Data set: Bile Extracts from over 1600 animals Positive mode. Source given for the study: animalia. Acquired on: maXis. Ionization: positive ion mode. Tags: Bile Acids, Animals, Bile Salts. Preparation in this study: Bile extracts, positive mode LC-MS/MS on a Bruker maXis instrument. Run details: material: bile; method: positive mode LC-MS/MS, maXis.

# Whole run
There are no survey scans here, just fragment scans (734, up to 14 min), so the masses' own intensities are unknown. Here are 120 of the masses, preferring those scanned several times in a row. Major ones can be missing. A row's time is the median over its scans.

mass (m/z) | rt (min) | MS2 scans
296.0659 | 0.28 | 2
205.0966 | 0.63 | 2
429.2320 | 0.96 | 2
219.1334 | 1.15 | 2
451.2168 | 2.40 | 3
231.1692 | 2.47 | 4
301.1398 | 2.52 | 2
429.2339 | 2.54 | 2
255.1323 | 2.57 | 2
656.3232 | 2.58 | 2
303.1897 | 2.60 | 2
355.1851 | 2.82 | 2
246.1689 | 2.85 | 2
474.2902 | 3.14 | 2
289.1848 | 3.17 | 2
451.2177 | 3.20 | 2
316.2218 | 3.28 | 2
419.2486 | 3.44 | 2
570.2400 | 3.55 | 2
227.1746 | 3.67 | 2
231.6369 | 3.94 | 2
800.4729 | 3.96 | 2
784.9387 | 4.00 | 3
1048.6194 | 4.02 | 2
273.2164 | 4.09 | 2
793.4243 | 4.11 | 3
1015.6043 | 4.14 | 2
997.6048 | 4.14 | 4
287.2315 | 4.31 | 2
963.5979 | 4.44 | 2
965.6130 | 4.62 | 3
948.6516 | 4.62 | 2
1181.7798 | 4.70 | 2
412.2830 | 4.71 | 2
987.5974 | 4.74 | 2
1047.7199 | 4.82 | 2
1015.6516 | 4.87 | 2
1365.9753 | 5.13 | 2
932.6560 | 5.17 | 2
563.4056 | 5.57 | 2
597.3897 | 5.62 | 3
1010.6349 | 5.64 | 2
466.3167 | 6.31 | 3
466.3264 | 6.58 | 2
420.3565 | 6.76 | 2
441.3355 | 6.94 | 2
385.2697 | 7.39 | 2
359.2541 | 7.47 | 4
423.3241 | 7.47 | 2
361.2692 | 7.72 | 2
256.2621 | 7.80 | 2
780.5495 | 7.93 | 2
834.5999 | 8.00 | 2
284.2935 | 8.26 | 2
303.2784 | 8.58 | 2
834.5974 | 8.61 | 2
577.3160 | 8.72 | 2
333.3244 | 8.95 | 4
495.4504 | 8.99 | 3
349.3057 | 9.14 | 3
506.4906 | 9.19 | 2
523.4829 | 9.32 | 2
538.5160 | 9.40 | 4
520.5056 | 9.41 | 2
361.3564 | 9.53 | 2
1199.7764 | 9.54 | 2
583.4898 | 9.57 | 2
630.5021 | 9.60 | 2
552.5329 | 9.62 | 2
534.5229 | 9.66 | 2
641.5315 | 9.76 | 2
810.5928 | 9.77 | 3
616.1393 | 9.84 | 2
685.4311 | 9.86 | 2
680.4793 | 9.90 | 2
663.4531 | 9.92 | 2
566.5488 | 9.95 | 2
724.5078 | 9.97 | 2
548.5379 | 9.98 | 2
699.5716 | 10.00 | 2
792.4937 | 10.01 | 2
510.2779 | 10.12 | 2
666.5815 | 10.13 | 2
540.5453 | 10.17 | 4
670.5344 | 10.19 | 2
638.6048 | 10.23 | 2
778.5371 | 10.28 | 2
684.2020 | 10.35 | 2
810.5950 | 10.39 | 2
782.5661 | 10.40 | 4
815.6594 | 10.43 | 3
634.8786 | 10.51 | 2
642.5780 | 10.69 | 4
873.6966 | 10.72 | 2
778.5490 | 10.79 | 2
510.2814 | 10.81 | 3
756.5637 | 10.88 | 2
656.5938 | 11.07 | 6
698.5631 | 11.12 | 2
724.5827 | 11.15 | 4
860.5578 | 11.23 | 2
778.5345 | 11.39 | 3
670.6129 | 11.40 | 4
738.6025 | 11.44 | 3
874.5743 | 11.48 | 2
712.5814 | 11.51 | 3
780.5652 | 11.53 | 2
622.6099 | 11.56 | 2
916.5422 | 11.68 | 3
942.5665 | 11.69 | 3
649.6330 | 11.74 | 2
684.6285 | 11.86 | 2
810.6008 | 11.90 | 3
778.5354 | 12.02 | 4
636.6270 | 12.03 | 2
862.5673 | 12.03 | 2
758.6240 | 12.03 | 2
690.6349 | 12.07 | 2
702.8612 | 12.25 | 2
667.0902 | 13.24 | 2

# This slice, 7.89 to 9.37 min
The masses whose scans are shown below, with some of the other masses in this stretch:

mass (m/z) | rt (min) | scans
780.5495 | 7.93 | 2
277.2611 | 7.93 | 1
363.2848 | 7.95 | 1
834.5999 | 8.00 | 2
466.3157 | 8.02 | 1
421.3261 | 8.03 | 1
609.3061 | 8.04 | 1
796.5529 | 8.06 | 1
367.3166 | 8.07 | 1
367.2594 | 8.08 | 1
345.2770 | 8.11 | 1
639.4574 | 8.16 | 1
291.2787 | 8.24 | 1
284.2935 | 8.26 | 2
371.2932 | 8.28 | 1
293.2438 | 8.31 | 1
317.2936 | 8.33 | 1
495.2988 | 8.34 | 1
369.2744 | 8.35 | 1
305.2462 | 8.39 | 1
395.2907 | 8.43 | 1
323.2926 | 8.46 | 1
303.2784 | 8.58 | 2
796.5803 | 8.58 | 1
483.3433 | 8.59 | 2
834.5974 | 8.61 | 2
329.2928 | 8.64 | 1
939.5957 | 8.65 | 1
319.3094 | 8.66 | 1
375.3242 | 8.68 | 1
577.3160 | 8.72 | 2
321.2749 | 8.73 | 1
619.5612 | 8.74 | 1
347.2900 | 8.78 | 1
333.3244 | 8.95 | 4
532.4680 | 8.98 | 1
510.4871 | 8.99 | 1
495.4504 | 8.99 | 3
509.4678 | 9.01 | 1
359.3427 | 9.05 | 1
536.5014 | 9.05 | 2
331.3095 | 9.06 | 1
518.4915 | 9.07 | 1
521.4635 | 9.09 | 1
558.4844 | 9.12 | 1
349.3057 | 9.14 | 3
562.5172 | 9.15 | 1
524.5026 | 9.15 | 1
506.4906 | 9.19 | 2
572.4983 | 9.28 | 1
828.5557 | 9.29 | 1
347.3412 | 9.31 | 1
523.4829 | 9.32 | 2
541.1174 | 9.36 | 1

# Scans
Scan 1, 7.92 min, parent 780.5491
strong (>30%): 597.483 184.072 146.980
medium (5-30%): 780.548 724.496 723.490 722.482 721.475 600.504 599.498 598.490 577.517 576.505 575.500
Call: Best ion formula, uncertain: C42H80NNaO8P+. Class: Glycerophospholipids.
Peak formulas, by exact mass: 780.548 C42H80NNaO8P+ (precursor); 723.490 C39H73NaO8P+ loss of C3H7N; 721.475 C39H71NaO8P+ loss of C3H9N; 146.980 C2H5NaO4P+

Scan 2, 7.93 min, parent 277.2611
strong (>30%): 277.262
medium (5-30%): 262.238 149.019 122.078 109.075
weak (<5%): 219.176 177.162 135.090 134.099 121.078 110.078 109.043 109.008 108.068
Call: Best ion formula, uncertain: C18H33N2+. A better scan would help confirm this.
Peak formulas, by exact mass: 277.262 C18H33N2+ (precursor); 177.162 C13H21+; 135.090 C8H11N2+; 109.075 C6H9N2+

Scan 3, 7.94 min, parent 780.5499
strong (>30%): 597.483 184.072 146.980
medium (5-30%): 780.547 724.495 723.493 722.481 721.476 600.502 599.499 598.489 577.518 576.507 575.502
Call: Best ion formula, uncertain: C42H80NNaO8P+. Class: Glycerophospholipids.
Peak formulas, by exact mass: 780.547 C42H80NNaO8P+ (precursor); 723.493 C39H73NaO8P+ loss of C3H7N; 721.476 C39H71NaO8P+ loss of C3H9N; 146.980 C2H5NaO4P+

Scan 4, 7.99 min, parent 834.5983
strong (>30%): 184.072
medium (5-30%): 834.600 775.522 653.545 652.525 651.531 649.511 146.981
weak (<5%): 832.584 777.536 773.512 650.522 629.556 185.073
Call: C48H85NO8P+; most likely C48H84NO8P as [M+H]+. No structure assigned. Class: Glycerophospholipids. A better scan would help confirm this.
Peak formulas, by exact mass: 834.600 C48H85NO8P+ (precursor); 775.522 C45H76O8P+ loss of C3H9N; 184.072 C5H15NO4P+

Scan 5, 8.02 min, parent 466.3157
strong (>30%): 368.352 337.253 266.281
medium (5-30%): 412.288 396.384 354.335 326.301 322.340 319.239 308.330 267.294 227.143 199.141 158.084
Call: Best ion formula, uncertain: C26H44NO6+. Class: Steroids and steroid derivatives.
Peak formulas, by exact mass: 337.253 C24H33O+; 326.301 C20H40NO2+; 319.239 C24H31+; 266.281 C18H36N+; 227.143 C16H19O+

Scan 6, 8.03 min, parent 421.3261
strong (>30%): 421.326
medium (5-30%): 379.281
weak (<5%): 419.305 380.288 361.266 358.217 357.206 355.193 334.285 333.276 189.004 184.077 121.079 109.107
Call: Formula candidates: C26H45O4+ 0.10. Neutral losses: C3H6 to 379.281.

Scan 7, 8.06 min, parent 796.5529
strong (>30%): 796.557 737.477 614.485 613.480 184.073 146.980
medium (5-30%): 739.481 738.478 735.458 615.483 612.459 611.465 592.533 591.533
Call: A weak lead: PC 34:2;O, C42H80NO9P, [M+Na]+.
Peak formulas, by exact mass: 737.477 C39H71NaO9P+ loss of C3H9N; 146.980 C2H5NaO4P+

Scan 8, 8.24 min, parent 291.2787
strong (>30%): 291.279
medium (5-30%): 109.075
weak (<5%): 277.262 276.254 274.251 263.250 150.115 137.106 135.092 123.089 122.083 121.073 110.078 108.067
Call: Best ion formula, uncertain: C19H35N2+.
Peak formulas, by exact mass: 291.279 C19H35N2+ (precursor); 277.262 C18H33N2+ loss of CH2; 274.251 C19H32N+ loss of NH3; 263.250 C17H31N2+ loss of C2H4; 137.106 C8H13N2+; 135.092 C8H11N2+; 109.075 C6H9N2+

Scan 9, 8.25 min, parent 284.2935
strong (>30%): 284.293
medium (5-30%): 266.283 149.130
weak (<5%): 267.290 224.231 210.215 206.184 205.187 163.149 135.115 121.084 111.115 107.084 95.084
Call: C18H38NO+; most likely C18H37NO as [M+H]+. No structure assigned.
Peak formulas, by exact mass: 284.293 C18H38NO+ (precursor); 266.283 C18H36N+ loss of H2O; 135.115 C10H15+; 111.115 C8H15+; 107.084 C8H11+; 95.084 C7H11+

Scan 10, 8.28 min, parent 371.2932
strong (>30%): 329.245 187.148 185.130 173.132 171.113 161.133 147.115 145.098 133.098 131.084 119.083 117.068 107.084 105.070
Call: Composition C25H39O2+; not identified further.
Peak formulas, by exact mass: 329.245 C22H33O2+ loss of C3H6; 187.148 C14H19+; 185.130 C14H17+; 173.132 C13H17+; 161.133 C12H17+; 147.115 C11H15+; 131.084 C10H11+; 119.083 C9H11+; 117.068 C9H9+; 107.084 C8H11+; 105.070 C8H9+

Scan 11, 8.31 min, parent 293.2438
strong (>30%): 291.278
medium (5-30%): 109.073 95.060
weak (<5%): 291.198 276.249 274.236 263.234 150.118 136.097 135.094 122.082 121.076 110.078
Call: Composition C17H34NaO2+; not identified further. This ion alone may not settle the call. Some main peaks are unassigned, so the spectrum may be mixed.

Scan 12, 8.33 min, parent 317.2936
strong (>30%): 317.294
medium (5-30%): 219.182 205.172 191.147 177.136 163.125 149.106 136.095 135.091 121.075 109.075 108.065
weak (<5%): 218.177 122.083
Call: Formula candidates: C21H37N2+ 0.26. Fragments with one fitting formula: 108.065 C3H10NO3+.

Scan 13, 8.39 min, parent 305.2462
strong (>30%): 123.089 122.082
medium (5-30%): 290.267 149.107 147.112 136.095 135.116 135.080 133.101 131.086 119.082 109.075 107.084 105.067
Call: Best ion formula, uncertain: C20H33O2+.

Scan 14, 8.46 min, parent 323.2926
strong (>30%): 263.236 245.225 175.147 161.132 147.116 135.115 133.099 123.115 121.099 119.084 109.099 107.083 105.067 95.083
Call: Composition C21H39O2+; not identified further. A better scan would help confirm this.
Peak formulas, by exact mass: 263.236 C18H31O+ loss of C3H8O; 245.225 C18H29+; 175.147 C13H19+; 161.132 C12H17+; 147.116 C11H15+; 135.115 C10H15+; 123.115 C9H15+; 121.099 C9H13+; 119.084 C9H11+; 107.083 C8H11+

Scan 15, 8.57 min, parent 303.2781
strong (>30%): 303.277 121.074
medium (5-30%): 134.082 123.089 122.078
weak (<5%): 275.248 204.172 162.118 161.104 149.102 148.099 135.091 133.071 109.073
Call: Best ion formula, uncertain: C20H35N2+.
Peak formulas, by exact mass: 303.277 C20H35N2+ (precursor); 121.074 C7H9N2+

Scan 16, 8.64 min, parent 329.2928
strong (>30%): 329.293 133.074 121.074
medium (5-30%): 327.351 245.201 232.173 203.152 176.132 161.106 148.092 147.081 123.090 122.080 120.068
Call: Formula candidates: C22H37N2+ 0.17.

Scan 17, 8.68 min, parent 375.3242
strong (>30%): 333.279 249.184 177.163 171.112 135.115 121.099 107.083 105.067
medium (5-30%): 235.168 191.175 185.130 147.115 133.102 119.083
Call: Best ion formula, uncertain: C25H43O2+.
Peak formulas, by exact mass: 333.279 C22H37O2+ loss of C3H6; 249.184 C16H25O2+; 235.168 C15H23O2+; 185.130 C14H17+; 177.163 C13H21+; 147.115 C11H15+; 135.115 C10H15+; 133.102 C10H13+; 121.099 C9H13+

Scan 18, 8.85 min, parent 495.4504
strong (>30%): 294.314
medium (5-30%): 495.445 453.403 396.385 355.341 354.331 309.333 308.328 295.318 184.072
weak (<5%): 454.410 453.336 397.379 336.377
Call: Formula candidates: C30H59N2O3+ 0.23.

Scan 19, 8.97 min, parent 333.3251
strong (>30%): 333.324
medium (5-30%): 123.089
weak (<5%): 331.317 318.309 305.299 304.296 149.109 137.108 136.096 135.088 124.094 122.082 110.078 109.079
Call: Composition C22H41N2+; not identified further. A better scan would help confirm this.

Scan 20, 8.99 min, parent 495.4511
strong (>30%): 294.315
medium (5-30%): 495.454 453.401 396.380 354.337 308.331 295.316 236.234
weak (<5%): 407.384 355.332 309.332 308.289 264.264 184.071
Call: Formula candidates: C30H59N2O3+ 0.52. If right, neutral C30H58N2O3, [M+H]+. Assuming C30H59N2O3+: assigned product ions: 453.401 C27H53N2O3+, 396.380 C25H50NO2+, 355.332 C21H43N2O2+, 354.337 C22H44NO2+, 308.331 C21H42N+, 294.315 C20H40N+, 236.234 C16H30N+.

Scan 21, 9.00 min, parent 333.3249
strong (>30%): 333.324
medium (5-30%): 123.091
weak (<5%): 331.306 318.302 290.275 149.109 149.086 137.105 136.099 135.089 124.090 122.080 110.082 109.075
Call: Composition C22H41N2+; not identified further. A better scan would help confirm this.
Peak formulas, by exact mass: 333.324 C22H41N2+ (precursor); 123.091 C7H11N2+

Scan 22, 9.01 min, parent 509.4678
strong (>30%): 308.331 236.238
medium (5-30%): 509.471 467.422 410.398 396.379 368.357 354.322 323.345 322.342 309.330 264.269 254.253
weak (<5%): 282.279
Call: Formula candidates: C31H61N2O3+ 0.23.

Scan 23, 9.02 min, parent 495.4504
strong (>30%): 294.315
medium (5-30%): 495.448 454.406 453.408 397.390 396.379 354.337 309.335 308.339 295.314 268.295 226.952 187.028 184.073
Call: Formula candidates: C30H59N2O3+ 0.35.

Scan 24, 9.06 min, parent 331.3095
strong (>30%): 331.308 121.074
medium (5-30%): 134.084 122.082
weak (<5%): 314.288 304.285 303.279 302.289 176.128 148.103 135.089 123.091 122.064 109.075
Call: Formula candidates: C22H39N2+ 0.41.

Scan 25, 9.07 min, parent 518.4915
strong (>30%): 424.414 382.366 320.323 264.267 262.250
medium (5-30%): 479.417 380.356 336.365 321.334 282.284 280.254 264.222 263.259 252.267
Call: Lipid: Cer 34:2;O2 (C34H65NO3, [M+H-H2O]+). Only the total of carbons and double bonds is known.
Peak formulas, by exact mass: 424.414 C27H54NO2+ loss of C7H10; 382.366 C24H48NO2+; 264.267 C18H34N+; 262.250 C18H32N+; 252.267 C17H34N+

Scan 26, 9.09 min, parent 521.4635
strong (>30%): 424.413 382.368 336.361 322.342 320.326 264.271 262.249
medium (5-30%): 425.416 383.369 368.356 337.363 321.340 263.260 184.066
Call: Formula candidates: C32H61N2O3+ 0.16.

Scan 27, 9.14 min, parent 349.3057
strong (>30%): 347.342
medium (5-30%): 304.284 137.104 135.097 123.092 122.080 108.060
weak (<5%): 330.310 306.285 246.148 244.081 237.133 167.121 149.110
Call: Neutral losses: CH3NO to 304.284. Fragments with one fitting formula: 123.092 C7H11N2+, 122.080 C4H12NO3+.

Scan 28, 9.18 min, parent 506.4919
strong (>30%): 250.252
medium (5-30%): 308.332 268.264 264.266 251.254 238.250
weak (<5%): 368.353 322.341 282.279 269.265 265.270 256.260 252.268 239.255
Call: C33H64NO2+; most likely C33H65NO3 as [M+H-H2O]+. No structure assigned. Class: Sphingolipids.
Peak formulas, by exact mass: 308.332 C21H42N+; 268.264 C17H34NO+; 264.266 C18H34N+; 250.252 C17H32N+; 238.250 C16H32N+

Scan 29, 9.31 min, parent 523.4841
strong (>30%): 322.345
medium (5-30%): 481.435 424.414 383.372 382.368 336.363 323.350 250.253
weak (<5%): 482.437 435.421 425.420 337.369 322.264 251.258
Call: Formula candidates: C32H63N2O3+ 0.16.

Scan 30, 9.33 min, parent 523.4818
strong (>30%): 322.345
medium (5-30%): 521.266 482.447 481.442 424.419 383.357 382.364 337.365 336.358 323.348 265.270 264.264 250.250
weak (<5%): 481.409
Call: Formula candidates: C32H63N2O3+ 0.56. If right, neutral C32H62N2O3, [M+H]+. Assuming C32H63N2O3+: peaks explained: 383.357 C23H47N2O2+, 382.364 C24H48NO2+, 336.358 C23H46N+, 322.345 C22H44N+, 250.250 C17H32N+.

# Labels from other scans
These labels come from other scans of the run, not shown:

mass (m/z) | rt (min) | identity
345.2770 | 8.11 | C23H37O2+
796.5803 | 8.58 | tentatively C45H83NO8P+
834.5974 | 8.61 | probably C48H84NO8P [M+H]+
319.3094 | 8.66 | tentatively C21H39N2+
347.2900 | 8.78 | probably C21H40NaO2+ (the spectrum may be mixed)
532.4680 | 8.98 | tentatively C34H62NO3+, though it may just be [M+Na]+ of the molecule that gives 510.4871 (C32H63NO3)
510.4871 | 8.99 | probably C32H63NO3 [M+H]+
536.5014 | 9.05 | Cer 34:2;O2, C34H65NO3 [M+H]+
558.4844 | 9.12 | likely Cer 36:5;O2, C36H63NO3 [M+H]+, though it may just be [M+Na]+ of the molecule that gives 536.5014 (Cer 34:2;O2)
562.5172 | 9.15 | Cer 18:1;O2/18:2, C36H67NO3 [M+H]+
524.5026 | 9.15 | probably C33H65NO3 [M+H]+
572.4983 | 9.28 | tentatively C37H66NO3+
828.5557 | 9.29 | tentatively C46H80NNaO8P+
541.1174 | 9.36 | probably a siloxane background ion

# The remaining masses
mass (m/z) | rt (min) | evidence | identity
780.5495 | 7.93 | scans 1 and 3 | tentatively C42H80NNaO8P+
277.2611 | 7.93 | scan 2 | tentatively C18H33N2+
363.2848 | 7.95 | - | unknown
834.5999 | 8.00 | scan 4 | probably C48H84NO8P [M+H]+
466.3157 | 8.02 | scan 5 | tentatively C26H44NO6+
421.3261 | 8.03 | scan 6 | unknown
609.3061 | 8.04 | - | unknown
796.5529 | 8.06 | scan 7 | tentatively PC 34:2;O, C42H80NO9P [M+Na]+
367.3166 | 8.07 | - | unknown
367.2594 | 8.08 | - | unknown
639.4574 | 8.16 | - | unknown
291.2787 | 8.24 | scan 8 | tentatively C19H35N2+
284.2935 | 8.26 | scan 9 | probably C18H37NO [M+H]+
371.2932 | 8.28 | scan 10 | C25H39O2+
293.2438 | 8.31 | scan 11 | probably C17H34NaO2+ (the spectrum may be mixed)
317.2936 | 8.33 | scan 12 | unknown
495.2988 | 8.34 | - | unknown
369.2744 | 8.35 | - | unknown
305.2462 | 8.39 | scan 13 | tentatively C20H33O2+
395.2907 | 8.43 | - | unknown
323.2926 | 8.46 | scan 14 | probably C21H39O2+
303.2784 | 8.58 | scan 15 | tentatively C20H35N2+
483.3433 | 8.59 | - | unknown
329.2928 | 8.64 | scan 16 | unknown
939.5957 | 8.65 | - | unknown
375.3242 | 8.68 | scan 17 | tentatively C25H43O2+
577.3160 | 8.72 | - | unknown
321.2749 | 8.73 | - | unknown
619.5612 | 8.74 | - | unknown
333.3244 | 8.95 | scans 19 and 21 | probably C22H41N2+
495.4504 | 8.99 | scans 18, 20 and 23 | unknown
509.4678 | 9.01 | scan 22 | unknown
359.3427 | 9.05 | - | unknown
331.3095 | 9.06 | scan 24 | unknown
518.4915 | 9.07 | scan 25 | Cer 34:2;O2, C34H65NO3 [M+H-H2O]+
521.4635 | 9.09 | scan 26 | unknown
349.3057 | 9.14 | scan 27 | unknown
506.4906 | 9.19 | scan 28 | probably C33H65NO3 [M+H-H2O]+
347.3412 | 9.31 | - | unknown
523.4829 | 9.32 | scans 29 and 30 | unknown